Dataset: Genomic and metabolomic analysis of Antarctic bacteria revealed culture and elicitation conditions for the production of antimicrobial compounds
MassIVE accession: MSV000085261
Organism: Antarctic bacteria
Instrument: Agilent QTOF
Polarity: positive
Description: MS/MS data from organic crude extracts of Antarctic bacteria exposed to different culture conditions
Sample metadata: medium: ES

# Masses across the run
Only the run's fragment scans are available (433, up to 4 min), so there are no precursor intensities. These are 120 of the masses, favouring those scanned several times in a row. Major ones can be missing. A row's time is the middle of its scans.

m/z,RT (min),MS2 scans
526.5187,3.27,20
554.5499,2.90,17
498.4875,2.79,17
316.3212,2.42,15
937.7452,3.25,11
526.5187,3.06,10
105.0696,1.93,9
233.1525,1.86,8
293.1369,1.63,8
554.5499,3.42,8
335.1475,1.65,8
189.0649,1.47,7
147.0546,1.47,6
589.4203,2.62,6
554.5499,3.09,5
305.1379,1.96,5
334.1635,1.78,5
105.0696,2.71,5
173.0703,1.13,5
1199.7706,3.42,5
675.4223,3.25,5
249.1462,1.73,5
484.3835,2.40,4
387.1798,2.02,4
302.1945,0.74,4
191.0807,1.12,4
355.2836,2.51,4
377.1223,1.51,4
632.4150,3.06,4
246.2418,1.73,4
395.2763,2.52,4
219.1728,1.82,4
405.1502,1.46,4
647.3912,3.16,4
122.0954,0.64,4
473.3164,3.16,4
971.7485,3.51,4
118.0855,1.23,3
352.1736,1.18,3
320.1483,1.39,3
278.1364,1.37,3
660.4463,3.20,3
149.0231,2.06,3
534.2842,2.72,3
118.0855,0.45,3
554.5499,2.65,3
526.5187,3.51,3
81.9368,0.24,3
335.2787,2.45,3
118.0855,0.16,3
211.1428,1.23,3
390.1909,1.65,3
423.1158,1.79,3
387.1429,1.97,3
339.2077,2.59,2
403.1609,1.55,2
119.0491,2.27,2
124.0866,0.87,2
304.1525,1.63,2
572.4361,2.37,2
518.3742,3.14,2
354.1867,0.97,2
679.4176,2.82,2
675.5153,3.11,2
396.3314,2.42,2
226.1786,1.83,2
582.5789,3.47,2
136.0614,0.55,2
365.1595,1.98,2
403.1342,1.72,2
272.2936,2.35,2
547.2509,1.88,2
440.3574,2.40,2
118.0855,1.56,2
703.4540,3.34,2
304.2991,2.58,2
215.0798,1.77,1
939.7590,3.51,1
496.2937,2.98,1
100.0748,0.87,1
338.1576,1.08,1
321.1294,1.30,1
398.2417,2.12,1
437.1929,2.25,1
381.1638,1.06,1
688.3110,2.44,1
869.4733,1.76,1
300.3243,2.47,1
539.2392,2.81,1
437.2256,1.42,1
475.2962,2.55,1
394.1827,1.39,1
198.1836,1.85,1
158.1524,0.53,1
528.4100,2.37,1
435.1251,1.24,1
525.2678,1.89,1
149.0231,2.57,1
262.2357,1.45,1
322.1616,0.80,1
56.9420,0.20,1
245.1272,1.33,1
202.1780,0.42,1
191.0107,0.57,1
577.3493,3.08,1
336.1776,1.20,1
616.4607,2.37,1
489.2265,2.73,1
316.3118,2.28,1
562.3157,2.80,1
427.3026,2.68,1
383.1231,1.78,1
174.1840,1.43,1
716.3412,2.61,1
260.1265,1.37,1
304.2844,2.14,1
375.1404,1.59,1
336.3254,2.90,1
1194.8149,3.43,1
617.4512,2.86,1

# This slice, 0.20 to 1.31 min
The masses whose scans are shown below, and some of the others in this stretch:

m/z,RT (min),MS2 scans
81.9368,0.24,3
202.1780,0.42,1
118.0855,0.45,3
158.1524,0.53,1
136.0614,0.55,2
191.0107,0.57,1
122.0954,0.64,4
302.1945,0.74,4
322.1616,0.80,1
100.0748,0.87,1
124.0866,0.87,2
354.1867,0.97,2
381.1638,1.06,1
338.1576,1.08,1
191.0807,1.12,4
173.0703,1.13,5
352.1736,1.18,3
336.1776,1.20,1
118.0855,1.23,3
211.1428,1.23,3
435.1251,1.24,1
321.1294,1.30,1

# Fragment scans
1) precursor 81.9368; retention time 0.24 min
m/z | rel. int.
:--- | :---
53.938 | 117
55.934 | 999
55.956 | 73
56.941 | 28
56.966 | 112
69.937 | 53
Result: Likely inorganic or metal-containing ion. Estimated probability 0.80.

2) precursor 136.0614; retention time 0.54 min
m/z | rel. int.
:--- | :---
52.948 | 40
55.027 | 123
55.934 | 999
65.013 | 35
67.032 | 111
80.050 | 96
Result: Best ion formula, uncertain: C5H6N5+. Much of the strong signal is not assigned to this ion.

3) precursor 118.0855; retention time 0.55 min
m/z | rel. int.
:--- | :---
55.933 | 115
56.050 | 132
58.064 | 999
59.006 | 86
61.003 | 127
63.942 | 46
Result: Best ion formula, uncertain: C5H12NO2+. Estimated probability 0.82.
Peak assignments:
  56.050 C3H6N+
  58.064 C3H8N+

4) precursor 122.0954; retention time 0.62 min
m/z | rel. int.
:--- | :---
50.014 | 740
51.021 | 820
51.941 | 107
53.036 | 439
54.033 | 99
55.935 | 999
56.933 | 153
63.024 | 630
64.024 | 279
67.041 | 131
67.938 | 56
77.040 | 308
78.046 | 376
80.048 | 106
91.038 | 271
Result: Likely formula C8H11N ([M+H]+, ion C8H12N+). This scan alone may not settle the call. Estimated probability 0.89.
Peak assignments:
  51.021 C4H3+
  54.033 C3H4N+
  63.024 C5H3+
Chance of each structure for C8H11N [M+H]+:
  2,4-Dimethylaniline, Cc1ccc(N)c(C)c1 13%
  N,N-Dimethylaniline, CN(C)c1ccccc1 3%
  3,5-Xylidine, Cc1cc(C)cc(N)c1 3%
  not listed 81%

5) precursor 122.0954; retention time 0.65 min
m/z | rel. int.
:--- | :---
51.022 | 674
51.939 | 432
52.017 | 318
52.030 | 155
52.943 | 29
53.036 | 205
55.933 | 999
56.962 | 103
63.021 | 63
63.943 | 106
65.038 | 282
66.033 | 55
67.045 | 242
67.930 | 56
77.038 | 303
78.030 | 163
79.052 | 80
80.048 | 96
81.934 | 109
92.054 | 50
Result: Likely formula C8H11N ([M+H]+, ion C8H12N+). Much of the strong signal is not assigned to this ion.

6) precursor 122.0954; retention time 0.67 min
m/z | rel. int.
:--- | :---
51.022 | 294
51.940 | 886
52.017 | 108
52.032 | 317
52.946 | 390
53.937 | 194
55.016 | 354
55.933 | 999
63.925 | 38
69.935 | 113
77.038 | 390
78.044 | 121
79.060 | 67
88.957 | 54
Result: The ion is C8H12N+. This scan alone may not settle the call. Much of the strong signal is not assigned to this ion.

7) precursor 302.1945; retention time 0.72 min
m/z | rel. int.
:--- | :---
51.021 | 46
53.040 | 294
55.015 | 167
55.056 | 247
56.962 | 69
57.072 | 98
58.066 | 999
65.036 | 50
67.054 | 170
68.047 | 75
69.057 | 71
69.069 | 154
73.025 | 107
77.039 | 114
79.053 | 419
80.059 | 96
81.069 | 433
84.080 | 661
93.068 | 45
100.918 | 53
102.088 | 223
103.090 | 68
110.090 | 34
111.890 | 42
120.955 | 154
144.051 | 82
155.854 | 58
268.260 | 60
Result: Likely formula C15H27NO5 ([M+H]+, ion C15H28NO5+). Estimated probability 0.80.
Peak assignments:
  51.021 C4H3+
  53.040 C4H5+
  55.056 C4H7+
  58.066 C3H8N+
  67.054 C5H7+
  69.069 C5H9+
  77.039 C6H5+
  79.053 C6H7+
  81.069 C6H9+
  84.080 C5H10N+
Chance of each structure for C15H27NO5 [M+H]+:
  CC1(C)CC(OC(=O)CCC(=O)O)CC(C)(C)N1CCO 11%
  CC1(C)CC(O)CC(C)(C)N1CCOC(=O)CCC(=O)O 4%
  not listed 85%

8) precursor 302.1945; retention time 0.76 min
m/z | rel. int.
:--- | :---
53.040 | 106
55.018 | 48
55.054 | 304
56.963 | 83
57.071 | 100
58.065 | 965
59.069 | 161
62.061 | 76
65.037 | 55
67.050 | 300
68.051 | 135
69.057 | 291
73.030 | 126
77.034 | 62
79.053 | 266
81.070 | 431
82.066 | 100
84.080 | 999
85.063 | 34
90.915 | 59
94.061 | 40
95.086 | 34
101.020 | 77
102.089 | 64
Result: Likely formula C15H27NO5 ([M+H]+, ion C15H28NO5+). Estimated probability 0.80.
Peak assignments:
  53.040 C4H5+
  55.018 C3H3O+
  55.054 C4H7+
  57.071 C4H9+
  58.065 C3H8N+
  62.061 C2H8NO+
  65.037 C5H5+
  79.053 C6H7+
  81.070 C6H9+
  82.066 C5H8N+
  84.080 C5H10N+
Chance of each structure for C15H27NO5 [M+H]+:
  CC1(C)CC(OC(=O)CCC(=O)O)CC(C)(C)N1CCO 11%
  CC1(C)CC(O)CC(C)(C)N1CCOC(=O)CCC(=O)O 4%
  not listed 85%

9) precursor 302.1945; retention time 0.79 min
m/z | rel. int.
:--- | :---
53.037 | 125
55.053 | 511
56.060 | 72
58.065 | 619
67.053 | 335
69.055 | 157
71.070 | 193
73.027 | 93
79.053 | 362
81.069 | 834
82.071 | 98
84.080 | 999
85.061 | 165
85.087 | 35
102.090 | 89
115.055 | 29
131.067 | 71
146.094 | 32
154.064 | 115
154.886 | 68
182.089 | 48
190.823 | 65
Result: Likely formula C15H27NO5 ([M+H]+, ion C15H28NO5+). Estimated probability 0.79.
Peak assignments:
  53.037 C4H5+
  55.053 C4H7+
  58.065 C3H8N+
  67.053 C5H7+
  73.027 C3H5O2+
  79.053 C6H7+
  81.069 C6H9+
  84.080 C5H10N+
  102.090 C5H12NO+
  154.064 C11H8N+
Chance of each structure for C15H27NO5 [M+H]+:
  CC1(C)CC(OC(=O)CCC(=O)O)CC(C)(C)N1CCO 11%
  CC1(C)CC(O)CC(C)(C)N1CCOC(=O)CCC(=O)O 4%
  not listed 85%

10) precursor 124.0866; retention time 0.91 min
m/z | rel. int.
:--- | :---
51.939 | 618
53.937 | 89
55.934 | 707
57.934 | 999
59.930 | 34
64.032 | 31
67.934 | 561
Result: Likely inorganic or metal-containing ion. Estimated probability 0.80.

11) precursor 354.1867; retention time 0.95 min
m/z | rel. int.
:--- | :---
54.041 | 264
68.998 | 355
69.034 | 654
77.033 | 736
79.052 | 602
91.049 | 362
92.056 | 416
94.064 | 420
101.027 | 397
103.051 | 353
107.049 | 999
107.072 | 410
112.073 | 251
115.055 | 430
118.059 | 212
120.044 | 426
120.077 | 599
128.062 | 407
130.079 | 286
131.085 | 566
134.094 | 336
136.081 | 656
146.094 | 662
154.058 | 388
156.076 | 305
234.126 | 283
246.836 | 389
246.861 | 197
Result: No confident match or formula.

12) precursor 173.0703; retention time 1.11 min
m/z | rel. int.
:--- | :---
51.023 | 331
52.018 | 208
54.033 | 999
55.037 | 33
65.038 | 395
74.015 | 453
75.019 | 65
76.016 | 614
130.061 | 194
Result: Likely formula C10H8N2O ([M+H]+, ion C10H9N2O+). Estimated probability 0.83.
Peak assignments:
  51.023 C4H3+
  52.018 C3H2N+
  54.033 C3H4N+
  65.038 C5H5+

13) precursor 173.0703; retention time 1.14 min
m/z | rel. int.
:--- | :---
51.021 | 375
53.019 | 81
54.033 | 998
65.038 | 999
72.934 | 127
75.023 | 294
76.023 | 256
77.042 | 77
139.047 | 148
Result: Likely formula C10H8N2O ([M+H]+, ion C10H9N2O+). Estimated probability 0.82.
Peak assignments:
  54.033 C3H4N+
  65.038 C5H5+

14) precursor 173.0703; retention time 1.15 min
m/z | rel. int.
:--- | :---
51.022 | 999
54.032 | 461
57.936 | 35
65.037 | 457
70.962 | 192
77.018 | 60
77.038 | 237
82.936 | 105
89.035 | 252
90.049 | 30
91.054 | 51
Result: Likely formula C10H8N2O ([M+H]+, ion C10H9N2O+). This scan alone may not settle the call. Estimated probability 0.80.
Peak assignments:
  51.022 C4H3+
  65.037 C5H5+
  77.038 C6H5+
  91.054 C7H7+

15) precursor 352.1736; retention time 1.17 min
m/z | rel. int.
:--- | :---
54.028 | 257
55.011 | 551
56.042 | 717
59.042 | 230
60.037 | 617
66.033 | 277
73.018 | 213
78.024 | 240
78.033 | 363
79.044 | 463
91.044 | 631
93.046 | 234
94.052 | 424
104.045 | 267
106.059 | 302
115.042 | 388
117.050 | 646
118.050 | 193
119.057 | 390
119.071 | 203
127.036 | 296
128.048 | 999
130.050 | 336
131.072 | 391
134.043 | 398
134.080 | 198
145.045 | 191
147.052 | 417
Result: By mass alone: 134.080 C5H12NO3+.

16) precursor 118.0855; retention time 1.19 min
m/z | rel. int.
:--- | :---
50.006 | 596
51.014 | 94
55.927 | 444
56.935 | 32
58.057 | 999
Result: Best ion formula, uncertain: C5H12NO2+. Much of the strong signal is not assigned to this ion.

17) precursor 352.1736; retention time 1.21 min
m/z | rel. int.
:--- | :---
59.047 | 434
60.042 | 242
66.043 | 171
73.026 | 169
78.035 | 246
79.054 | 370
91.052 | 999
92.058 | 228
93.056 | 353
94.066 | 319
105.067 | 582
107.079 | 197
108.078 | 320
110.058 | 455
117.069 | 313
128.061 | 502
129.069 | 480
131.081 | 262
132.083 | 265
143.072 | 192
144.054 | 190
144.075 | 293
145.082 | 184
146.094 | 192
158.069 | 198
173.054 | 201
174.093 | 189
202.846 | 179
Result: Best ion formula, uncertain: C18H26NO6+.

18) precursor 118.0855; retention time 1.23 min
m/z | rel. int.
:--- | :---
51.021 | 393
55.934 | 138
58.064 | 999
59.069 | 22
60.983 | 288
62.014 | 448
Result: Best ion formula, uncertain: C5H12NO2+. Estimated probability 0.64.
Peak assignments:
  51.021 C4H3+
  58.064 C3H8N+

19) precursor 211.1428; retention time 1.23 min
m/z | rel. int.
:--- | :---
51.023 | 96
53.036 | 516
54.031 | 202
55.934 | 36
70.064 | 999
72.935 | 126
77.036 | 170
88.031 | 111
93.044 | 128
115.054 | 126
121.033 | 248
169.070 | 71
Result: Likely formula C11H18N2O2 ([M+H]+, ion C11H19N2O2+). Estimated probability 0.93. Class: Carboxylic acids and derivatives. This scan alone may not settle the call.
Peak assignments:
  51.023 C4H3+
  70.064 C4H8N+
  93.044 C5H5N2+
  115.054 C9H7+
Chance of each structure for C11H18N2O2 [M+H]+:
  Cyclo(proline-leucine), CC(C)CC1NC(=O)C2CCCN2C1=O 47%
  not listed 53%

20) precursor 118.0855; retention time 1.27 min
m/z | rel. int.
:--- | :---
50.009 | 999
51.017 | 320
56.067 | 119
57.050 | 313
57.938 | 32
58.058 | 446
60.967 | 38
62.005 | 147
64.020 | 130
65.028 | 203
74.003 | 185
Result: The ion is C5H12NO2+. This scan alone may not settle the call. Much of the strong signal is not assigned to this ion.

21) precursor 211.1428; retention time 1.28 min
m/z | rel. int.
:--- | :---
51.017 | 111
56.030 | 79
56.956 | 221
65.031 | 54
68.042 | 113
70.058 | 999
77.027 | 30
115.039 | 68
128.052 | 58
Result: The ion is C11H19N2O2+. This scan alone may not settle the call. Much of the strong signal is not assigned to this ion.

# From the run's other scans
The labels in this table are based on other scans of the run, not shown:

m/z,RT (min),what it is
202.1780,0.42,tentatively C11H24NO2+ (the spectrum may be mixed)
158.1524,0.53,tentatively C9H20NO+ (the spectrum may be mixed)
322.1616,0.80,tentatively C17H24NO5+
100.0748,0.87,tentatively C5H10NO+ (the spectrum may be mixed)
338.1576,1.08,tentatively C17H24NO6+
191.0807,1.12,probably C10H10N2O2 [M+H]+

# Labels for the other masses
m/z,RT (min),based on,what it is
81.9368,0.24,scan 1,probably an inorganic or metal-containing ion
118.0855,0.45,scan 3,tentatively C5H12NO2+
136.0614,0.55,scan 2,tentatively C5H6N5+ (the spectrum may be mixed)
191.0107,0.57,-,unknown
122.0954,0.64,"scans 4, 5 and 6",probably C8H11N [M+H]+
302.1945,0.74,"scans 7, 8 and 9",probably C15H27NO5 [M+H]+
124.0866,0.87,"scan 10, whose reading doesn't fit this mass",unknown
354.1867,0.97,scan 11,unknown
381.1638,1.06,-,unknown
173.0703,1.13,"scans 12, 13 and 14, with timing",probably [M+H-H2O]+ of the molecule that gives 191.0807 (C10H10N2O2)
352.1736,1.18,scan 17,tentatively C18H26NO6+
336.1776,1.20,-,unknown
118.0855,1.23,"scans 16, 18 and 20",tentatively C5H12NO2+ (the spectrum may be mixed)
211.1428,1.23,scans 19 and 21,probably C11H18N2O2 [M+H]+
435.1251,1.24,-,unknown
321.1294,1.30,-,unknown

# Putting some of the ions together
- At 1.12 min, 2 masses probably come from one molecule, C10H10N2O2: 191.0807 [M+H]+ and 173.0703 [M+H-H2O]+.